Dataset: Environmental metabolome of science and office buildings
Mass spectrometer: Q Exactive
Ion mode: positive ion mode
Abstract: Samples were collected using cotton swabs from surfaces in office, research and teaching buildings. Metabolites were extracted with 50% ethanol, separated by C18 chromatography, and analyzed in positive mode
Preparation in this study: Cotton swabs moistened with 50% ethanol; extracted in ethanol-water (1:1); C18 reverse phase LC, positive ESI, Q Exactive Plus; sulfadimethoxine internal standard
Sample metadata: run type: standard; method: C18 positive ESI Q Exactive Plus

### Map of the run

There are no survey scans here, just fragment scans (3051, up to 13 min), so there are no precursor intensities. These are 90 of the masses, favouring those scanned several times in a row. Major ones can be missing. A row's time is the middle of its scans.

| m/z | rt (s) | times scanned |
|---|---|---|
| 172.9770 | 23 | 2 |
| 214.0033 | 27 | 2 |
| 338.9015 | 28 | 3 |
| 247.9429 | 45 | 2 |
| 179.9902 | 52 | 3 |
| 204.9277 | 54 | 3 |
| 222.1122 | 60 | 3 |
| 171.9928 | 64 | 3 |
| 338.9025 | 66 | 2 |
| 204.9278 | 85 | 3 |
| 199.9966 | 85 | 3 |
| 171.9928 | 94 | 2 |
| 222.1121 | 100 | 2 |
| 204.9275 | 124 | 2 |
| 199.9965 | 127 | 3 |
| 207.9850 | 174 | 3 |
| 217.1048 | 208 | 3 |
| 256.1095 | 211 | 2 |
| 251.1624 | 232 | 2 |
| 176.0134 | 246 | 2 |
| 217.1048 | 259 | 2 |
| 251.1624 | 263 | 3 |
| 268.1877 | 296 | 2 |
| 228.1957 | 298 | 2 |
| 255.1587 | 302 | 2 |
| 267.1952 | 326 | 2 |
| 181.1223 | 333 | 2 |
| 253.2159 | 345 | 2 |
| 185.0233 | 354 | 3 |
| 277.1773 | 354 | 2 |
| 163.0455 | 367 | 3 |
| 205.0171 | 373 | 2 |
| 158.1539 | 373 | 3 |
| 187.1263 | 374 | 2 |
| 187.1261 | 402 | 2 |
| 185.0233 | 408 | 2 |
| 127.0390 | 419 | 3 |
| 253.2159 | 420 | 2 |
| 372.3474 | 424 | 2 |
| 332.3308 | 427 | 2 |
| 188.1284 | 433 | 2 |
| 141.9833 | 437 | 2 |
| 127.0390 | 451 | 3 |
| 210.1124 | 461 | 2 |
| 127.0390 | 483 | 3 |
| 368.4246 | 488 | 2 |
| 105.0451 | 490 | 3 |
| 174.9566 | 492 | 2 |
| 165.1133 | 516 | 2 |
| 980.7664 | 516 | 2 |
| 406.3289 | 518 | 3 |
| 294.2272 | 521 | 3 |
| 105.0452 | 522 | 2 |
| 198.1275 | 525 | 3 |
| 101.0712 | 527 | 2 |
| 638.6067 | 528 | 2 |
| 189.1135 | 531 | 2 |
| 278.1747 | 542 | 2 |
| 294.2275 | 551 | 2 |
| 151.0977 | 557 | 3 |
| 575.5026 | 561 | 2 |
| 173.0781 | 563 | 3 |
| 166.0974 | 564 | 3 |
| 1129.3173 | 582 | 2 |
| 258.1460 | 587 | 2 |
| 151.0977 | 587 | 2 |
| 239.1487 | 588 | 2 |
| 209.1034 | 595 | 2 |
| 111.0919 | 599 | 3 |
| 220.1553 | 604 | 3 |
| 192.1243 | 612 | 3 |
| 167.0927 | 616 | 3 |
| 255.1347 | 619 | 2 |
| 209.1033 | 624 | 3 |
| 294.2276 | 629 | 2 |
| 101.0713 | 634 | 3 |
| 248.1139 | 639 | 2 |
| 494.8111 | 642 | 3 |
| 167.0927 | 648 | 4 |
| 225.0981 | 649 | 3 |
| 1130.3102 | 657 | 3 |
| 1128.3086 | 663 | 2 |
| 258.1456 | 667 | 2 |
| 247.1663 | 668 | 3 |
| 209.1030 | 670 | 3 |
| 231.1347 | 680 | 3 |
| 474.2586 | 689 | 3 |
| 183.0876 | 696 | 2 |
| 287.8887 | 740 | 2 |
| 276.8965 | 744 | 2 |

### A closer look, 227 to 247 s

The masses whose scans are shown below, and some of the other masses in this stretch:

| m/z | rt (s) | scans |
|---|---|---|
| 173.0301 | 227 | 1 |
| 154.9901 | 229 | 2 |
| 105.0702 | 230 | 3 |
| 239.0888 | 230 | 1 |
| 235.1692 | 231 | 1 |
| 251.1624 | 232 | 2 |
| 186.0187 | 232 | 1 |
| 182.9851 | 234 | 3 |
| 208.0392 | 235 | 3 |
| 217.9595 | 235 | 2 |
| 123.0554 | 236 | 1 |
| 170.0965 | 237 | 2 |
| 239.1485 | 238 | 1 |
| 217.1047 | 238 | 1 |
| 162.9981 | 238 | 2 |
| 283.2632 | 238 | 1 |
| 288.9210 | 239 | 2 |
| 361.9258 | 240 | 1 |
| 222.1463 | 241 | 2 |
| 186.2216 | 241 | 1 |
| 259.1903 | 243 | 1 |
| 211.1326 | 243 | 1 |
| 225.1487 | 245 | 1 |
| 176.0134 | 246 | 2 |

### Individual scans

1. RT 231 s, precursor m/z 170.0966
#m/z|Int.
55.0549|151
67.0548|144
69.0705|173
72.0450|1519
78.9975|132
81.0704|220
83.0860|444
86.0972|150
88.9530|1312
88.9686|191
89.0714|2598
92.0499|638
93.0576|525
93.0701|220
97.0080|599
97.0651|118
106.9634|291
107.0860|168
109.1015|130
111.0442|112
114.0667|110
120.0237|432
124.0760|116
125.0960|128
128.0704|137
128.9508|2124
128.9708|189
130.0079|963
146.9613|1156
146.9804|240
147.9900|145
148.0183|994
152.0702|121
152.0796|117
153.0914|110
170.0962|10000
Tentative composition C12H12N+.

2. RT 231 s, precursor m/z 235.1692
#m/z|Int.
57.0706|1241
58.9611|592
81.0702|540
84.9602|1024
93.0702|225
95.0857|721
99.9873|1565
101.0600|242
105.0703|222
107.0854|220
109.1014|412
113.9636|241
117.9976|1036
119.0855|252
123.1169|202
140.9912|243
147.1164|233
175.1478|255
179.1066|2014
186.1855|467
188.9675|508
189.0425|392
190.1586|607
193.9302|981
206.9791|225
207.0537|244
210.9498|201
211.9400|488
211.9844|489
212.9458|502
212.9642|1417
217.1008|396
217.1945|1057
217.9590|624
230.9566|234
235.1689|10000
Composition C15H23O2+; not identified further.

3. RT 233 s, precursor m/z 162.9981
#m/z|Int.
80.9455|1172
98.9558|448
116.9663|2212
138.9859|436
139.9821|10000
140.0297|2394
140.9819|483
Likely inorganic or metal-containing ion. Estimated probability 0.80.

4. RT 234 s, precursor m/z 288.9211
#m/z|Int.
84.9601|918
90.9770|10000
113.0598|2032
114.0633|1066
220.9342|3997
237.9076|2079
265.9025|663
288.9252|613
Likely inorganic or metal-containing ion. Estimated probability 0.80.

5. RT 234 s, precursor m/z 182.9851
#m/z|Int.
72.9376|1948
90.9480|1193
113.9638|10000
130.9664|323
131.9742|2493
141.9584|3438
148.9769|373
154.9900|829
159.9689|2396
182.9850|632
Likely inorganic or metal-containing ion. Estimated probability 0.80.

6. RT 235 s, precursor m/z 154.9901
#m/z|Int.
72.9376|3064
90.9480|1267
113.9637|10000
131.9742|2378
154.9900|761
Likely inorganic or metal-containing ion. Estimated probability 0.80.

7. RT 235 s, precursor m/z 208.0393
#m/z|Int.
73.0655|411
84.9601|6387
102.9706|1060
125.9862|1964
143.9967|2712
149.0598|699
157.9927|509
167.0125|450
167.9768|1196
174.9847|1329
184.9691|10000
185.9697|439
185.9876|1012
Reads as calcium adduct ion (CaC7H10N3O2+). Estimated probability 0.66.

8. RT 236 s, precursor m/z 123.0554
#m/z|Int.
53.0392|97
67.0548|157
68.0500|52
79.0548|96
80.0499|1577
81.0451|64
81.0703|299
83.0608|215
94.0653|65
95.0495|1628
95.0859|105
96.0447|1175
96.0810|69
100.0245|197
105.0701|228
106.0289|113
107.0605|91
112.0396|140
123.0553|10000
Composition C6H7N2O+; not identified further. Estimated probability 1.00. Likely class: Pyridines and derivatives.
Peaks:
- 53.0392 = C4H5+ (loss of C2H2N2O)
- 67.0548 = C5H7+ (loss of CN2O)
- 80.0499 = C5H6N+ (loss of HNCO)
- 96.0447 = C5H6NO+ (loss of HCN)
- 106.0289 = C6H4NO+ (loss of NH3)
- 123.0553 = precursor

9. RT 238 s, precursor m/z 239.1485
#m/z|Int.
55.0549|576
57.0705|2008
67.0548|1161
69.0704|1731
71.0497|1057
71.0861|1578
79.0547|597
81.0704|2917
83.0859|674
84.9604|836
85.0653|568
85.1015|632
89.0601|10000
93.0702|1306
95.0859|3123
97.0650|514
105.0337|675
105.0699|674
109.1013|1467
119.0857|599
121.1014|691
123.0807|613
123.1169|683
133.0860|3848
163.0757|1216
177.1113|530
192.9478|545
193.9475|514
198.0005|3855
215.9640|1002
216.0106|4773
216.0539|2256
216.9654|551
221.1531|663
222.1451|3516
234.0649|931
[M+H]+ of C10H22O6; best candidate, uncertain: pentaethylene glycol, OCCOCCOCCOCCOCCO. Estimated probability 0.65.
Peaks:
- 55.0549 = C4H7+
- 57.0705 = C4H9+
- 67.0548 = C5H7+
- 69.0704 = C5H9+
- 71.0497 = C4H7O+
- 71.0861 = C5H11+
- 79.0547 = C6H7+
- 81.0704 = C6H9+
- 83.0859 = C6H11+
- 85.0653 = C5H9O+
- 85.1015 = C6H13+
- 89.0601 = C4H9O2+
- 93.0702 = C7H9+
- 95.0859 = C7H11+
- 97.0650 = C6H9O+
- 105.0337 = C7H5O+
- 105.0699 = C8H9+
- 109.1013 = C8H13+
- 119.0857 = C9H11+
- 121.1014 = C9H13+
- 123.0807 = C8H11O+
- 123.1169 = C9H15+
- 133.0860 = C6H13O3+
Candidates for C10H22O6 [M+H]+, with the chance of each:
- pentaethylene glycol, OCCOCCOCCOCCOCCO: 0.65
- something else: 0.35

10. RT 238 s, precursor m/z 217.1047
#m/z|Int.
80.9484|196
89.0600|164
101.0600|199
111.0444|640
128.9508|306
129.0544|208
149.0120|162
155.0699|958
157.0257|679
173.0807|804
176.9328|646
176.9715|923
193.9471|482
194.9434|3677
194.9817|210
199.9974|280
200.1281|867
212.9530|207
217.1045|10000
Tentative composition C8H18NaO5+. This spectrum alone may not be enough to confirm it.

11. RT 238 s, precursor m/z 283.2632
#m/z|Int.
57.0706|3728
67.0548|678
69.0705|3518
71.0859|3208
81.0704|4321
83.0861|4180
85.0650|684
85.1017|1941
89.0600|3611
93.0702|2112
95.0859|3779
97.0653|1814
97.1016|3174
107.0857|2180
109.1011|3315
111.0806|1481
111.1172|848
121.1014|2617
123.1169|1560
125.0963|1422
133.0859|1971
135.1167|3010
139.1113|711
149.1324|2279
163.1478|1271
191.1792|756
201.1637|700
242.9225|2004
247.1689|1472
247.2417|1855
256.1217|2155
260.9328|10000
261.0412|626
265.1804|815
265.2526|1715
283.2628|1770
Composition C18H35O2+; not identified further. Estimated probability 1.00. Likely class: Fatty Acyls.
Peaks:
- 57.0706 = C4H9+
- 67.0548 = C5H7+
- 69.0705 = C5H9+
- 71.0859 = C5H11+
- 81.0704 = C6H9+
- 83.0861 = C6H11+
- 85.0650 = C5H9O+
- 85.1017 = C6H13+
- 93.0702 = C7H9+
- 95.0859 = C7H11+
- 97.0653 = C6H9O+
- 97.1016 = C7H13+
- 107.0857 = C8H11+
- 109.1011 = C8H13+
- 111.0806 = C7H11O+
- 111.1172 = C8H15+
- 121.1014 = C9H13+
- 123.1169 = C9H15+
- 125.0963 = C8H13O+
- 135.1167 = C10H15+
- 139.1113 = C9H15O+
- 149.1324 = C11H17+
- 247.2417 = C18H31+ (loss of 2 H2O)
- 265.2526 = C18H33O+ (loss of H2O)
- 283.2628 = precursor

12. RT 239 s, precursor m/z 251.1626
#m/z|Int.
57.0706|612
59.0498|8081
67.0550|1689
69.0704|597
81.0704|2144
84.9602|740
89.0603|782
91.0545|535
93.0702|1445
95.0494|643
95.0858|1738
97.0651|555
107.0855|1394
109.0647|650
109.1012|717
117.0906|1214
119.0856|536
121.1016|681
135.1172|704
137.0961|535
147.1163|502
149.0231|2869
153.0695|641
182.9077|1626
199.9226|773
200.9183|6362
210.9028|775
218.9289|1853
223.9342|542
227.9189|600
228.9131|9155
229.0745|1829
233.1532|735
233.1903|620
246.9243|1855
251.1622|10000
By mass alone: 137.0961 C9H13O+, 135.1172 C10H15+, 121.1016 C9H13+, 119.0856 C9H11+, 109.1012 C8H13+, 109.0647 C7H9O+, 107.0855 C8H11+, 97.0651 C6H9O+, 95.0858 C7H11+, 95.0494 C6H7O+, 93.0702 C7H9+, 91.0545 C7H7+, 89.0603 C4H9O2+, 81.0704 C6H9+, 69.0704 C5H9+, 59.0498 C3H7O+, 57.0706 C4H9+.

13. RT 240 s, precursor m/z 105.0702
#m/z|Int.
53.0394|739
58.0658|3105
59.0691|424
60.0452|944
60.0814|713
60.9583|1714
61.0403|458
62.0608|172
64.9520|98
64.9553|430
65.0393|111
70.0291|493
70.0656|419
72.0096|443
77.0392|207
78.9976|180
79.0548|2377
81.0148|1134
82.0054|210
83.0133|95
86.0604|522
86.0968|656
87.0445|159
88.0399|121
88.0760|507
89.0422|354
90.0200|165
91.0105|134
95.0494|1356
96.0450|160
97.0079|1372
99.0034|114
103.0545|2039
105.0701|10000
By mass alone: 103.0545 C8H7+, 79.0548 C6H7+, 77.0392 C6H5+.

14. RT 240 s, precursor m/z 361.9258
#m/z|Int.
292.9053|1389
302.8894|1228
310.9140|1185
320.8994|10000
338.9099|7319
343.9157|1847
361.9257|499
Likely inorganic or metal-containing ion. Estimated probability 0.80.

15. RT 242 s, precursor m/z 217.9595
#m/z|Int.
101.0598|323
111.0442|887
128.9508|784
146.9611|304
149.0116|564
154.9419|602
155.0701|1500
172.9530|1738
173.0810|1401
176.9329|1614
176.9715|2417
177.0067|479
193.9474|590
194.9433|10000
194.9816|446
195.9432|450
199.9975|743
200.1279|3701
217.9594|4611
Likely inorganic or metal-containing ion. Estimated probability 0.80.

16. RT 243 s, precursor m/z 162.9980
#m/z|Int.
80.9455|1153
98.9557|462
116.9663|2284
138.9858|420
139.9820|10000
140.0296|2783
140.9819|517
Likely inorganic or metal-containing ion. Estimated probability 0.80.

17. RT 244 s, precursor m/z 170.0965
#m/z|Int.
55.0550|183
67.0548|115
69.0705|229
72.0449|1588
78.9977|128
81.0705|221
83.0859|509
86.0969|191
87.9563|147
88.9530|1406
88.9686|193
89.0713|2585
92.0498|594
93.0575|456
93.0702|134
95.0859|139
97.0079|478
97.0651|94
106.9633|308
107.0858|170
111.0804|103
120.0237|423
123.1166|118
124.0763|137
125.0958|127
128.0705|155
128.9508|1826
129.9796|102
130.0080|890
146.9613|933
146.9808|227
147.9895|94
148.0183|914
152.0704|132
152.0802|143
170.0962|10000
Tentative composition C12H12N+.

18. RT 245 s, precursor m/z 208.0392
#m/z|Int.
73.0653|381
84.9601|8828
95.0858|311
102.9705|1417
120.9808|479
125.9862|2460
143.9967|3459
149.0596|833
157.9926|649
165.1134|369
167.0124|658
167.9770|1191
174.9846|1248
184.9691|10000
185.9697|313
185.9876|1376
Reads as calcium adduct ion (CaC7H10N3O2+). Estimated probability 0.66.

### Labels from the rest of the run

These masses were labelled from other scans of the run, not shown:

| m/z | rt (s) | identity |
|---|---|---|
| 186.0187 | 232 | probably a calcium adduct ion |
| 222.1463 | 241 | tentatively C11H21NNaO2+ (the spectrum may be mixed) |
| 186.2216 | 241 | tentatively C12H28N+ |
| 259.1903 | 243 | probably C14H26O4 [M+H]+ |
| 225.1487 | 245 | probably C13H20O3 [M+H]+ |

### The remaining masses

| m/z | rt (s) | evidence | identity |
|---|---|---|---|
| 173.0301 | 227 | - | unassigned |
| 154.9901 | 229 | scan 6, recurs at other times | probably an inorganic or metal-containing ion (perhaps background, or a peak's tail) |
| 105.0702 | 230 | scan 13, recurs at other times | unassigned (perhaps background, or a peak's tail) |
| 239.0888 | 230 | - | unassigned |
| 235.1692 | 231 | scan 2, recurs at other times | probably C15H23O2+ (perhaps background, or a peak's tail) |
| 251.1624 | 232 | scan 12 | unassigned |
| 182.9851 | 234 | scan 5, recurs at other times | probably an inorganic or metal-containing ion (perhaps background, or a peak's tail) |
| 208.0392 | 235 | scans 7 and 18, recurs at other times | probably a calcium adduct ion (perhaps background, or a peak's tail) |
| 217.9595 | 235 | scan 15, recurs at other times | probably an inorganic or metal-containing ion (perhaps background, or a peak's tail) |
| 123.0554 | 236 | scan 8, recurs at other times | C6H7N2O+ (perhaps background, or a peak's tail) |
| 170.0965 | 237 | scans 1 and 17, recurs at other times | tentatively C12H12N+ (perhaps background, or a peak's tail) |
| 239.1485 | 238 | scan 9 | tentatively pentaethylene glycol, C10H22O6 [M+H]+, usually a lab contaminant |
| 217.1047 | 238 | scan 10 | tentatively C8H18NaO5+ |
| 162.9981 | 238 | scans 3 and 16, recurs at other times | probably an inorganic or metal-containing ion (perhaps background, or a peak's tail) |
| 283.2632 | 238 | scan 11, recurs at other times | C18H35O2+ (perhaps background, or a peak's tail) |
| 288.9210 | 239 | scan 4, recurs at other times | probably an inorganic or metal-containing ion (perhaps background, or a peak's tail) |
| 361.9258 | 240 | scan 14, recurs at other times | probably an inorganic or metal-containing ion (perhaps background, or a peak's tail) |
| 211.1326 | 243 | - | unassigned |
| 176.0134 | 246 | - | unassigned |